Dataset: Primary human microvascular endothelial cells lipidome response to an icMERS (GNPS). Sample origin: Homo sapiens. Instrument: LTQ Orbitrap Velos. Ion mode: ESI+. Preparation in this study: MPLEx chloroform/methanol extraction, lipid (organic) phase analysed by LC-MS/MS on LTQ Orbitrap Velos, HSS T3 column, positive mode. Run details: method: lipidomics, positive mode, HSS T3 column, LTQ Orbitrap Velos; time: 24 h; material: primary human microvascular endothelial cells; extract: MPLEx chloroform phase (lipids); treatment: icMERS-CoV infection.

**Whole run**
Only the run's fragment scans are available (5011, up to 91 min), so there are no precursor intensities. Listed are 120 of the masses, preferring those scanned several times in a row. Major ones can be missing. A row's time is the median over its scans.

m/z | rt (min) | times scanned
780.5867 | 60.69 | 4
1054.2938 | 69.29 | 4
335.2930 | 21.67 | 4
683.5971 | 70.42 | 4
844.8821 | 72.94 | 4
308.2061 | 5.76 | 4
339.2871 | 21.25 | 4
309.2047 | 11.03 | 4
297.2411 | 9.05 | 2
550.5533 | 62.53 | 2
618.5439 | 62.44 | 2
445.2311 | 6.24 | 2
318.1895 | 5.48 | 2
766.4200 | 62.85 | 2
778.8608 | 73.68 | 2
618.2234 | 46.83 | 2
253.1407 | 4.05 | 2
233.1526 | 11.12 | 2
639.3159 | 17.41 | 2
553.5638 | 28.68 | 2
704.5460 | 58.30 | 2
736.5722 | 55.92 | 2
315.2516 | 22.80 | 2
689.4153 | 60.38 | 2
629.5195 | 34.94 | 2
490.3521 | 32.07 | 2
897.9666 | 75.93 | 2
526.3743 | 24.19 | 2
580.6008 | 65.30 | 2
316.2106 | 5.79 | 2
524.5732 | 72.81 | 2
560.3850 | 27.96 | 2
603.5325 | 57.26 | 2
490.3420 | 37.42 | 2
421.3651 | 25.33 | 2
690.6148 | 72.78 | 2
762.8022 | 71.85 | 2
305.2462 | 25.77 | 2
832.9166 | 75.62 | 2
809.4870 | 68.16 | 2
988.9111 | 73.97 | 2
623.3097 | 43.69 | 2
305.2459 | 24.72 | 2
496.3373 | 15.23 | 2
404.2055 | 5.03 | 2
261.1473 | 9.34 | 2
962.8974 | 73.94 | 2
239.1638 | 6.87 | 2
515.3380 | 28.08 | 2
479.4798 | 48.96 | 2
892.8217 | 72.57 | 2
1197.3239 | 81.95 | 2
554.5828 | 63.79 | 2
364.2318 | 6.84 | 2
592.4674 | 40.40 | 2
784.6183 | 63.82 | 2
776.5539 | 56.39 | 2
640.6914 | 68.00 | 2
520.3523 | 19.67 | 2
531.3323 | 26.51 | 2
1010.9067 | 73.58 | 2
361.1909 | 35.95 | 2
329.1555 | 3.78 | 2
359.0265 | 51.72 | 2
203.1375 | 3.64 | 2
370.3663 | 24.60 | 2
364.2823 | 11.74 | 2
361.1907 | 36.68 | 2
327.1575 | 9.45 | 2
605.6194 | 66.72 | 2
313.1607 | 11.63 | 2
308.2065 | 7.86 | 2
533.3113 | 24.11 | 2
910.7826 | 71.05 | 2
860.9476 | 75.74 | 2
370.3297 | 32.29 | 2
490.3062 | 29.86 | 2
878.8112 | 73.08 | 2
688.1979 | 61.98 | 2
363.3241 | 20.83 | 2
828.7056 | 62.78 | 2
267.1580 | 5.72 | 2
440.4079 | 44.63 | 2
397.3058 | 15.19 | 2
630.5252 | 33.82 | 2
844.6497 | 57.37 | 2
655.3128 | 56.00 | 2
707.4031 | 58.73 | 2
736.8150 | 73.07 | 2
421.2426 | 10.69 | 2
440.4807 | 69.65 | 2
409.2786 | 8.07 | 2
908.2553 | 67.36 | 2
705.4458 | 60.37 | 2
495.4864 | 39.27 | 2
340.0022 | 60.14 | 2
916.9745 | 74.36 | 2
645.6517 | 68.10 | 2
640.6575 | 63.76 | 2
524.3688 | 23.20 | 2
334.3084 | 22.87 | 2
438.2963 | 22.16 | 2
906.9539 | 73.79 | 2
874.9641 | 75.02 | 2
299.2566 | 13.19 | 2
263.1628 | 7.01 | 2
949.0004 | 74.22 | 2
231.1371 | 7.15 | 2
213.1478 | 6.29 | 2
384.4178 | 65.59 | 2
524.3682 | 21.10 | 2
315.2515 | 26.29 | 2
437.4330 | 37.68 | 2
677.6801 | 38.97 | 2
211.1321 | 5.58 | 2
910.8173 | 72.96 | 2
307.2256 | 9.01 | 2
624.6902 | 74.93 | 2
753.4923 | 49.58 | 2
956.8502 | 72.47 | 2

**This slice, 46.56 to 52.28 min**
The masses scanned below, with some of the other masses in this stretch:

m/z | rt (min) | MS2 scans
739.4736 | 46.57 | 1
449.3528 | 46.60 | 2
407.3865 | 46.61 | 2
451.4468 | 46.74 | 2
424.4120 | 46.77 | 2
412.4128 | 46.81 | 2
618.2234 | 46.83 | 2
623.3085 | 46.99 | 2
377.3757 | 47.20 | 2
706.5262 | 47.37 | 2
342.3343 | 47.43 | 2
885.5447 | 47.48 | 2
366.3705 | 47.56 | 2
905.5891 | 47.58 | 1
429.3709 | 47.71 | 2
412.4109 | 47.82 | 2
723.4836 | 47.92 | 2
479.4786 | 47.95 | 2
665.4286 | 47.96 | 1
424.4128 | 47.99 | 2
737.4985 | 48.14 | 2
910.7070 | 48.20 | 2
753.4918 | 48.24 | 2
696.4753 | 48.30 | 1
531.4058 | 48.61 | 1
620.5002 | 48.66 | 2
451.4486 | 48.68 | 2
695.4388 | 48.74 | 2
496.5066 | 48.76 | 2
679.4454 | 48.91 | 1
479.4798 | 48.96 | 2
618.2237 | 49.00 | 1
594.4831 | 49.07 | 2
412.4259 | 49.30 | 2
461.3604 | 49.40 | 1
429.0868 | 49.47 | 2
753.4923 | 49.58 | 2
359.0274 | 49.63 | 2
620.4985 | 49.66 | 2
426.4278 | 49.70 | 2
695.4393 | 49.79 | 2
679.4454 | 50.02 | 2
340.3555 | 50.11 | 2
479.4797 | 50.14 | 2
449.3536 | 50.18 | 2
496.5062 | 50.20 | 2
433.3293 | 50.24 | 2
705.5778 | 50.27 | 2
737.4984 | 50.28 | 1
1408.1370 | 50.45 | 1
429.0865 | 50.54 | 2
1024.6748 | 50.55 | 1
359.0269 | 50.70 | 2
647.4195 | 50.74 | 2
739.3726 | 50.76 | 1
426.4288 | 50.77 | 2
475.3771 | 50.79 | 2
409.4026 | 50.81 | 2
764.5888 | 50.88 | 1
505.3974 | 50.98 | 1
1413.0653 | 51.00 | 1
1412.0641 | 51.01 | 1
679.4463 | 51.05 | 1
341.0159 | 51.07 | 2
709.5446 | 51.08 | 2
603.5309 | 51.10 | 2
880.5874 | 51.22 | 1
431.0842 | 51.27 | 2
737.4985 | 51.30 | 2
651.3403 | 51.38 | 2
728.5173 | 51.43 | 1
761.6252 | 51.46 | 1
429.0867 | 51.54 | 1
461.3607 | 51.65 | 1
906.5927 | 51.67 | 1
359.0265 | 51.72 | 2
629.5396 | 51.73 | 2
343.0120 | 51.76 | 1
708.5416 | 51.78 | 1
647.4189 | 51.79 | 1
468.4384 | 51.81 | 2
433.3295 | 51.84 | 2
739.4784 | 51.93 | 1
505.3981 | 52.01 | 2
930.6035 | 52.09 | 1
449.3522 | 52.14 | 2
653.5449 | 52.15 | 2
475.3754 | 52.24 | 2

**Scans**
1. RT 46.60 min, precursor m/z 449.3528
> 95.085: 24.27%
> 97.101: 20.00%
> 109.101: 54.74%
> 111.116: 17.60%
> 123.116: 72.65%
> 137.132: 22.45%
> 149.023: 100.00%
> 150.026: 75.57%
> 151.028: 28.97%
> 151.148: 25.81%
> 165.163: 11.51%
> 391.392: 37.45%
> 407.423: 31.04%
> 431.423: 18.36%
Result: Small ions: 165.163 C12H21+, 151.148 C11H19+, 137.132 C10H17+, 123.116 C9H15+, 111.116 C8H15+, 109.101 C8H13+, 97.101 C7H13+, 95.085 C7H11+. No confident formula. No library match.

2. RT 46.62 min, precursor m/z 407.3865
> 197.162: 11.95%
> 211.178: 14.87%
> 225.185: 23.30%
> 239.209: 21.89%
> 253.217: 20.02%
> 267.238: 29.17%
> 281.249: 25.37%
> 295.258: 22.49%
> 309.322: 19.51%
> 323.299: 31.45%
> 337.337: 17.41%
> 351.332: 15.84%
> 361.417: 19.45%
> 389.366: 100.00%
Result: Composition C27H51O2+; not identified further. A better scan would help confirm this. Much of the strong signal is not assigned to this ion.

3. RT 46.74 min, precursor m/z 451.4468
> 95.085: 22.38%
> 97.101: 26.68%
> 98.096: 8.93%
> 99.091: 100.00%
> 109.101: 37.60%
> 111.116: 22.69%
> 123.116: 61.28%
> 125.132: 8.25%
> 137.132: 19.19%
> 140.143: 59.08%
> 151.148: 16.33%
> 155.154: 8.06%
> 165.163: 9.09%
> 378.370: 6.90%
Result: Small ions: 165.163 C12H21+, 155.154 C9H19N2+, 151.148 C11H19+, 140.143 C9H18N+, 137.132 C10H17+, 125.132 C9H17+, 123.116 C9H15+, 111.116 C8H15+, 109.101 C8H13+, 99.091 C5H11N2+, 98.096 C6H12N+, 97.101 C7H13+, 95.085 C7H11+. No confident formula. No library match.

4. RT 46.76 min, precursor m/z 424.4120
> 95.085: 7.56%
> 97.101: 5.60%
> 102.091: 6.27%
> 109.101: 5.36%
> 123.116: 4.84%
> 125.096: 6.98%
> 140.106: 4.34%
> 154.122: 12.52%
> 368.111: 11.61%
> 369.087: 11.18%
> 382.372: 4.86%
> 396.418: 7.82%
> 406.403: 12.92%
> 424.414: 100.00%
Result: Precursor loses H2O to 406.403, CO to 396.418. Small ions: 154.122 C9H16NO+, 140.106 C8H14NO+, 125.096 C8H13O+, 123.116 C9H15+, 109.101 C8H13+, 102.091 C5H12NO+, 97.101 C7H13+, 95.085 C7H11+. No confident formula. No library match.

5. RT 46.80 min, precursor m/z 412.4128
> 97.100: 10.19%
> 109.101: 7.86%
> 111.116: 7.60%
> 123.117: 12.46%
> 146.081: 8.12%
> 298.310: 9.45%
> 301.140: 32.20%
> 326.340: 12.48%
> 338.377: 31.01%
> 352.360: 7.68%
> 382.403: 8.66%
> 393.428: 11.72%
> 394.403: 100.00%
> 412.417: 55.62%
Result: Precursor loses H2O to 394.403. Small ions: 146.081 C6H12NO3+, 123.117 C9H15+, 111.116 C8H15+, 109.101 C8H13+, 97.100 C7H13+. No confident formula. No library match.

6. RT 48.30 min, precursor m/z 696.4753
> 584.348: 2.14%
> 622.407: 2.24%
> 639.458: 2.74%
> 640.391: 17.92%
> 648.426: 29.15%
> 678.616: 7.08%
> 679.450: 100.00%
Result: Precursor loses NH3 to 679.450. Ranked ion formulas (unconfirmed): C37H66N3O9+, score 0.60. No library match.

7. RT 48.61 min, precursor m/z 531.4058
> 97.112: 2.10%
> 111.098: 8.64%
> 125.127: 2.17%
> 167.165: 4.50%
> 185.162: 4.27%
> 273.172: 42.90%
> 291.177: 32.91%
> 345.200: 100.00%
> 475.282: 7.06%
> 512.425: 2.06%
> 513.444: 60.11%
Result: Tentative composition C30H59O5S+. A better scan would help confirm this. Much of the strong signal is not assigned to this ion.

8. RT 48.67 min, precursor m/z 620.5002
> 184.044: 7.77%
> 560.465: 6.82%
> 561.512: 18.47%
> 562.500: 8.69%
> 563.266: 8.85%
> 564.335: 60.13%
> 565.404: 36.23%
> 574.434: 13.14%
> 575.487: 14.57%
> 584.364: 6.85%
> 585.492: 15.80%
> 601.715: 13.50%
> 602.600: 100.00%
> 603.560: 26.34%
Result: Composition C34H71NO6P+; not identified further. A better scan would help confirm this.

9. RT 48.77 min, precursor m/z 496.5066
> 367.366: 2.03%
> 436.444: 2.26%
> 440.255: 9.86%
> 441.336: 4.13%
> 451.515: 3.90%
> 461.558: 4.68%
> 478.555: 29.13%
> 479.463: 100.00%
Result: Tentative composition C32H66NO2+. Much of the strong signal is not assigned to this ion.

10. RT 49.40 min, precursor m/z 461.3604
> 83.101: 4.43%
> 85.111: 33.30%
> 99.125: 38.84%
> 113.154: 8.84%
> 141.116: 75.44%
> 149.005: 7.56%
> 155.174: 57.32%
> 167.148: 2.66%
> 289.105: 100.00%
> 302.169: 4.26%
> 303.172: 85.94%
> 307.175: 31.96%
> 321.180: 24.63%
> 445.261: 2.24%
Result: Tentative composition C29H49O4+. A better scan would help confirm this. Much of the strong signal is not assigned to this ion.

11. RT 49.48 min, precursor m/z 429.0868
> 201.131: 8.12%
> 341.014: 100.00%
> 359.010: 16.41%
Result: Reads as siloxane background ion. A better scan would help confirm this.

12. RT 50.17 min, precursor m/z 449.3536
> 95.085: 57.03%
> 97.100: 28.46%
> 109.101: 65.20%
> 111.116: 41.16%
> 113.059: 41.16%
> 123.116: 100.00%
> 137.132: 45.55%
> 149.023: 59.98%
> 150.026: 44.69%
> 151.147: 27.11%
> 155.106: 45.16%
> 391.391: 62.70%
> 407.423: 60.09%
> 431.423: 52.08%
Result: Small ions: 155.106 C9H15O2+, 151.147 C11H19+, 137.132 C10H17+, 123.116 C9H15+, 113.059 C6H9O2+, 111.116 C8H15+, 109.101 C8H13+, 97.100 C7H13+, 95.085 C7H11+. No confident formula. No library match.

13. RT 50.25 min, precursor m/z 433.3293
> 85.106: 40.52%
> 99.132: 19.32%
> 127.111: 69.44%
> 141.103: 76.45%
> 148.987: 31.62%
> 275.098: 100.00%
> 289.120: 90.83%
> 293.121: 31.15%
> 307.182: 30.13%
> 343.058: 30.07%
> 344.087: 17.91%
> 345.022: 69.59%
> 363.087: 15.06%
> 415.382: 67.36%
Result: Tentative composition C27H45O4+.

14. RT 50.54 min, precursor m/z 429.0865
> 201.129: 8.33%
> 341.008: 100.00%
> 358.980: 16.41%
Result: Reads as siloxane background ion. A better scan would help confirm this.

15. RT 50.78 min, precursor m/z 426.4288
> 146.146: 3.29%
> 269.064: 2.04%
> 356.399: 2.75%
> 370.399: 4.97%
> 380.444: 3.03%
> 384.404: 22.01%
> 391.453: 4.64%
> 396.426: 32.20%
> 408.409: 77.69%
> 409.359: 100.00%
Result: Tentative composition C27H56NO2+. A better scan would help confirm this. Much of the strong signal is not assigned to this ion.

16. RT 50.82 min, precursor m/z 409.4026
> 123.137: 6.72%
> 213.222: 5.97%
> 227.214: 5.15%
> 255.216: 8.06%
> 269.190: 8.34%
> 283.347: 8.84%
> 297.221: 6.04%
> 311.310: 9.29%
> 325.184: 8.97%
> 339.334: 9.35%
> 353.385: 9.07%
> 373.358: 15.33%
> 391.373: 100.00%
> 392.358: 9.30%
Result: Composition C27H53O2+; not identified further. A better scan would help confirm this. Much of the strong signal is not assigned to this ion.

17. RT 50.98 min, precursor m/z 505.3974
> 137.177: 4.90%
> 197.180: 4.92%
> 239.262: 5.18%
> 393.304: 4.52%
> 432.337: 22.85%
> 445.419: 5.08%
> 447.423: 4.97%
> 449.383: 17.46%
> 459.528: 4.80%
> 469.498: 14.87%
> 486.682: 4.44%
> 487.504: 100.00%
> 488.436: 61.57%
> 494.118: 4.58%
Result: Tentative composition C30H53N2O4+. A better scan would help confirm this. Much of the strong signal is not assigned to this ion.

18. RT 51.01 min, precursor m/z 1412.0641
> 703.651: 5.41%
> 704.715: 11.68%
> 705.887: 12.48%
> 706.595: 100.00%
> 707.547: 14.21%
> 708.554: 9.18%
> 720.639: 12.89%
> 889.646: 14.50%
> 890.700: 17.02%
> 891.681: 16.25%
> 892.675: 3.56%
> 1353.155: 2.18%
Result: Tentative composition C76H153N2O16P2+. This ion alone may not settle the call. Much of the strong signal is not assigned to this ion.

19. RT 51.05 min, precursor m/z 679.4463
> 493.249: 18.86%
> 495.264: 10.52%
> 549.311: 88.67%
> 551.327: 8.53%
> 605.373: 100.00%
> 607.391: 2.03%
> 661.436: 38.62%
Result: Precursor loses H2O to 661.436. Ranked ion formulas (unconfirmed): C42H64O5P+, score 0.40; C32H63N4O11+, score 0.10. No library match.

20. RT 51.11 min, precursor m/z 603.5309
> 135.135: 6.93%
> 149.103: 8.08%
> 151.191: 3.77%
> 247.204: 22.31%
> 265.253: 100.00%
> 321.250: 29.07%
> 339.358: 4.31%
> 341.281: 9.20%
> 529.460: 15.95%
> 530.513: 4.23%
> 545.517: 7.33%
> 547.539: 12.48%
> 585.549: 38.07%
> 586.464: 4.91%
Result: Tentative composition C39H71O4+.

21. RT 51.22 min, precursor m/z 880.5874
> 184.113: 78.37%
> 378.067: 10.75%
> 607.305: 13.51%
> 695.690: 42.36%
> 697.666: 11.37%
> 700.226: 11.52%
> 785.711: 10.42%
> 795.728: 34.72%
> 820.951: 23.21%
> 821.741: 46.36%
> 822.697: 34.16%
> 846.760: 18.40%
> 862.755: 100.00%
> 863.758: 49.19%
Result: Tentative composition C45H87NO13P+. A better scan would help confirm this. Much of the strong signal is not assigned to this ion.

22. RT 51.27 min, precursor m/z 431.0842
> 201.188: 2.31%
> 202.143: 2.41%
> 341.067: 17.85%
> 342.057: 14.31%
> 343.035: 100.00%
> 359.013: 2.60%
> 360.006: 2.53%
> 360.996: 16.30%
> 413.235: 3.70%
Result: Ranked ion formulas (unconfirmed): C15H19N4O9S+, score 0.10. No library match.

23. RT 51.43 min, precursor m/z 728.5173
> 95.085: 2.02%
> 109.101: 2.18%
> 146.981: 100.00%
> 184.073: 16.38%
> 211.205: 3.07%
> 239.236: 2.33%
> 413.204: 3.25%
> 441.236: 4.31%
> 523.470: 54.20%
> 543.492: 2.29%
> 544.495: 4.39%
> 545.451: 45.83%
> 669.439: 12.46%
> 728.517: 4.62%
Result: C38H76NNaO8P+; most likely C38H76NO8P as [M+Na]+. No structure assigned. Class: Glycerophospholipids.
Fragment ions:
728.517: C38H76NNaO8P+ (precursor)
545.451: C33H62NaO4+
441.236: C21H39NaO6P+
146.981: C2H5NaO4P+

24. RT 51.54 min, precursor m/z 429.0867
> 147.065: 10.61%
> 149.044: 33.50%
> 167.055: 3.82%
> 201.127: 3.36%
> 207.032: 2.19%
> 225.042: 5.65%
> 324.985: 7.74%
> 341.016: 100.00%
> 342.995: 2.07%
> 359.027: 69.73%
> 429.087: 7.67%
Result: Reads as siloxane background ion.

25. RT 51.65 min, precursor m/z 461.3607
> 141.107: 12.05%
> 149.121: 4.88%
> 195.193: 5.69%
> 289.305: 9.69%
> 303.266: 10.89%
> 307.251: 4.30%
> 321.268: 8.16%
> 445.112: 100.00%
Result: Tentative composition C29H49O4+. A better scan would help confirm this. Much of the strong signal is not assigned to this ion.

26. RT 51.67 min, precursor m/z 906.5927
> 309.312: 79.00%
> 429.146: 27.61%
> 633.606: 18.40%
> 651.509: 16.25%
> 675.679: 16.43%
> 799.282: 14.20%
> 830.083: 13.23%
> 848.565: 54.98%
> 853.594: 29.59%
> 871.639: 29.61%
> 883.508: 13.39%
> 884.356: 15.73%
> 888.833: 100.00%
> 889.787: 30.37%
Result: Tentative composition C47H87NO13P+. What was isolated is the M+2 isotope of that ion.

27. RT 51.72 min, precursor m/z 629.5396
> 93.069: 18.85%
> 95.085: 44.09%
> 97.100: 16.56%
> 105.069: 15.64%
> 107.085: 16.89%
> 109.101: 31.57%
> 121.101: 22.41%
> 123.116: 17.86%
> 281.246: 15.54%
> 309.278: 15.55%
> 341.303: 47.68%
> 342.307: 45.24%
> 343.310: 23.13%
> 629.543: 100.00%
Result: Small ions: 123.116 C9H15+, 121.101 C9H13+, 109.101 C8H13+, 107.085 C8H11+, 105.069 C8H9+, 97.100 C7H13+, 95.085 C7H11+, 93.069 C7H9+. No confident formula. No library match.

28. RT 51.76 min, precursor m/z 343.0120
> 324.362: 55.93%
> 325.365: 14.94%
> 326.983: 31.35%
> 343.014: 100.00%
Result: Reads as inorganic or metal-containing ion. A better scan would help confirm this.

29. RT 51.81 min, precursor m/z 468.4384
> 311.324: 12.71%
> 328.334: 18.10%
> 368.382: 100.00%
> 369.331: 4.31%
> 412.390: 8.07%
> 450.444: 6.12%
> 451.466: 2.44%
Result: Composition C29H58NO3+; not identified further. A better scan would help confirm this. Much of the strong signal is not assigned to this ion.

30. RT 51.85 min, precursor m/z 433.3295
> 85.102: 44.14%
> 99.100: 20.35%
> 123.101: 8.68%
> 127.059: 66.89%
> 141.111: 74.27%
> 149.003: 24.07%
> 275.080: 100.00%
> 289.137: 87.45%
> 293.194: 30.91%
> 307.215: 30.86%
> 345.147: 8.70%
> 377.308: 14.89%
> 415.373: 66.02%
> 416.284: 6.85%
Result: Composition C27H45O4+; not identified further. A better scan would help confirm this. Much of the strong signal is not assigned to this ion.

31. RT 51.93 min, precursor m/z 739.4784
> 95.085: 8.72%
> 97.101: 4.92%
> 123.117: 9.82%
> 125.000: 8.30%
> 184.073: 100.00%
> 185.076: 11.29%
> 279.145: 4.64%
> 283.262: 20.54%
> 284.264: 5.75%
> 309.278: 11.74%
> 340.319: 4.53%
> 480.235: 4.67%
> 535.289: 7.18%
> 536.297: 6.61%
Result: Small ions: 123.117 C9H15+, 95.085 C7H11+. No confident formula. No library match.

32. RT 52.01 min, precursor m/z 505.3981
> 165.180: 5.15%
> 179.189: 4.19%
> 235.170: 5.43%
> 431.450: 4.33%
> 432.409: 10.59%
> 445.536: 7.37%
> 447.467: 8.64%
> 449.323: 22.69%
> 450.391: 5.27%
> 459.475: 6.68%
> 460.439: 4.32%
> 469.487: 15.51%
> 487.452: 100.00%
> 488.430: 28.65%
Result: Tentative composition C30H53N2O4+. A better scan would help confirm this.

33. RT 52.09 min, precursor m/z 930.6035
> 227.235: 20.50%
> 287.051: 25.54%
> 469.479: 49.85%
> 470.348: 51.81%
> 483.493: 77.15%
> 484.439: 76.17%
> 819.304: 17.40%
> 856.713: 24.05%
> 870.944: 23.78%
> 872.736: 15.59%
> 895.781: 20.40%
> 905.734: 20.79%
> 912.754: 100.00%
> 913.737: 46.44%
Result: Tentative composition C49H89NO13P+. A better scan would help confirm this.

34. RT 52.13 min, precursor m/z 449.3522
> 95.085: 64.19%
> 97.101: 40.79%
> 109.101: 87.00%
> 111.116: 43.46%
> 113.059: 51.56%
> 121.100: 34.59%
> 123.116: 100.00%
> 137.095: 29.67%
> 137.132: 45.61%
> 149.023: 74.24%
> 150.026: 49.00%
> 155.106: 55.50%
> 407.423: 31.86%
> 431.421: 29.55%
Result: Small ions: 155.106 C9H15O2+, 137.132 C10H17+, 137.095 C9H13O+, 123.116 C9H15+, 121.100 C9H13+, 113.059 C6H9O2+, 111.116 C8H15+, 109.101 C8H13+, 97.101 C7H13+, 95.085 C7H11+. No confident formula. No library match.

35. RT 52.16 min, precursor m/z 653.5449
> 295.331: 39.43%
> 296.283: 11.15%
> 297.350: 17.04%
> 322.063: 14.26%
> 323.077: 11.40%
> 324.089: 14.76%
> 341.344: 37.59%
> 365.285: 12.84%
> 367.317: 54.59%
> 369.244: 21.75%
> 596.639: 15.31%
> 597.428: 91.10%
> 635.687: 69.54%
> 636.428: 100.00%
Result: Composition C43H73O4+; not identified further. A better scan would help confirm this. Much of the strong signal is not assigned to this ion.

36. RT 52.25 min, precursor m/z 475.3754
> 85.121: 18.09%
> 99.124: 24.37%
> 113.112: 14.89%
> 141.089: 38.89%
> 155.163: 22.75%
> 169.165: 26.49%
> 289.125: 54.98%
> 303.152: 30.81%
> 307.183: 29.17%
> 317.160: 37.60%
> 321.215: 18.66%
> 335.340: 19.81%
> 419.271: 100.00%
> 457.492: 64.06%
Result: Tentative composition C30H51O4+. A better scan would help confirm this. Much of the strong signal is not assigned to this ion.

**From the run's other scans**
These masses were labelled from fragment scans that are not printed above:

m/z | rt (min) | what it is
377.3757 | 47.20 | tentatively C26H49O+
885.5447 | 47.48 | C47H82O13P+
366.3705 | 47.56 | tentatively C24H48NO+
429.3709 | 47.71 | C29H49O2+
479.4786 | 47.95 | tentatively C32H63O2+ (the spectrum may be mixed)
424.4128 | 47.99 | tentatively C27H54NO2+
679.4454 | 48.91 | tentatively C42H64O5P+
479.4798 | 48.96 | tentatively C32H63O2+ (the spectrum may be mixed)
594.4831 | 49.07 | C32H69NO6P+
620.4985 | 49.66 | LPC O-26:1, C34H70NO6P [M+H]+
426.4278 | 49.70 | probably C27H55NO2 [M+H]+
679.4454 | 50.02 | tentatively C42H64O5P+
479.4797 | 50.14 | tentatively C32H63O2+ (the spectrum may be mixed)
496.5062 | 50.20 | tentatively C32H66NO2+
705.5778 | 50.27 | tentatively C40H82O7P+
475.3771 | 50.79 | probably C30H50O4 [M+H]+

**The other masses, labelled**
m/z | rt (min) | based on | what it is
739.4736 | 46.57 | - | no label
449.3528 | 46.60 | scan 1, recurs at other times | no label (perhaps background, or a peak's tail)
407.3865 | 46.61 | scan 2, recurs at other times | probably C27H51O2+ (the spectrum may be mixed) (perhaps background, or a peak's tail)
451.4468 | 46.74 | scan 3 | no label
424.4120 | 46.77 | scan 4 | no label
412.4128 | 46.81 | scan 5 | no label
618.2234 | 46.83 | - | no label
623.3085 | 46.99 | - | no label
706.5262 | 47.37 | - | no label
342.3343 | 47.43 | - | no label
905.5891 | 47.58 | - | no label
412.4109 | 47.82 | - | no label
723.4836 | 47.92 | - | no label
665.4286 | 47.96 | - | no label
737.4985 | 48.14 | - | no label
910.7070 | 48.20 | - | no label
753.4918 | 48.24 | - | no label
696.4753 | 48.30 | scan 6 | no label
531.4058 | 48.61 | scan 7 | tentatively C30H59O5S+ (the spectrum may be mixed)
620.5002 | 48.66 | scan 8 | probably C34H71NO6P+
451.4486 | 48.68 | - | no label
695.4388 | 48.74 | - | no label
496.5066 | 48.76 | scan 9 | tentatively C32H66NO2+ (the spectrum may be mixed)
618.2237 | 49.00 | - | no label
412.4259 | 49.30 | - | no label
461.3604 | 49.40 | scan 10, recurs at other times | tentatively C29H49O4+ (the spectrum may be mixed) (perhaps background, or a peak's tail)
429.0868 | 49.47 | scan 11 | probably a siloxane background ion
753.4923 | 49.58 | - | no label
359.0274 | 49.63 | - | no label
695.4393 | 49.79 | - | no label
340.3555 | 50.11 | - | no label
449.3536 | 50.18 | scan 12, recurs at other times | no label (perhaps background, or a peak's tail)
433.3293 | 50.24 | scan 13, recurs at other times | tentatively C27H45O4+ (perhaps background, or a peak's tail)
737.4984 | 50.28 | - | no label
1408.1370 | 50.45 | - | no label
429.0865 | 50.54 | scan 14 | probably a siloxane background ion
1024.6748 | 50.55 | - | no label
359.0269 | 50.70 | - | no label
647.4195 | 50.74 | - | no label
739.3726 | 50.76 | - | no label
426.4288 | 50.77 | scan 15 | tentatively C27H56NO2+ (the spectrum may be mixed)
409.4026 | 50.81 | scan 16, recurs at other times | probably C27H53O2+ (the spectrum may be mixed) (perhaps background, or a peak's tail)
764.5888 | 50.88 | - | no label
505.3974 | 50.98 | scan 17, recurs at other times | tentatively C30H53N2O4+ (the spectrum may be mixed) (perhaps background, or a peak's tail)
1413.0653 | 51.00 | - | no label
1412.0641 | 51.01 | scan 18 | tentatively C76H153N2O16P2+ (the spectrum may be mixed)
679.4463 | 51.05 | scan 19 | no label
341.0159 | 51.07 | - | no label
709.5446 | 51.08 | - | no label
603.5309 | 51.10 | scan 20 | tentatively C39H71O4+
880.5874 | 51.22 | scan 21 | tentatively C45H87NO13P+ (the spectrum may be mixed)
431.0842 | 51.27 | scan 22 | no label
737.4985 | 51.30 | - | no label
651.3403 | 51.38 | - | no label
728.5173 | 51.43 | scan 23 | probably C38H76NO8P [M+Na]+
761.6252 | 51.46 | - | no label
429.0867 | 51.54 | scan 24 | probably a siloxane background ion
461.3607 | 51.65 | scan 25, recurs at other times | tentatively C29H49O4+ (the spectrum may be mixed) (perhaps background, or a peak's tail)
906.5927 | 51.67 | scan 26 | perhaps an isotope peak of C47H87NO13P+
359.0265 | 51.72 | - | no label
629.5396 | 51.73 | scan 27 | no label
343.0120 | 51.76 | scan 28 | probably an inorganic or metal-containing ion
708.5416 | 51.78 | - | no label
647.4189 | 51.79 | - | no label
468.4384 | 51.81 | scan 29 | probably C29H58NO3+ (the spectrum may be mixed)
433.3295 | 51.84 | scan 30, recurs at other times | probably C27H45O4+ (the spectrum may be mixed) (perhaps background, or a peak's tail)
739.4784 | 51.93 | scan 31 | no label
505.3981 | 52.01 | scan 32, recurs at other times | tentatively C30H53N2O4+ (perhaps background, or a peak's tail)
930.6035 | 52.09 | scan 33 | tentatively C49H89NO13P+
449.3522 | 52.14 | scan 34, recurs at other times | no label (perhaps background, or a peak's tail)
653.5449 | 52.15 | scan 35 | probably C43H73O4+ (the spectrum may be mixed)
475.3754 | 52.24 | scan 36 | tentatively C30H51O4+ (the spectrum may be mixed)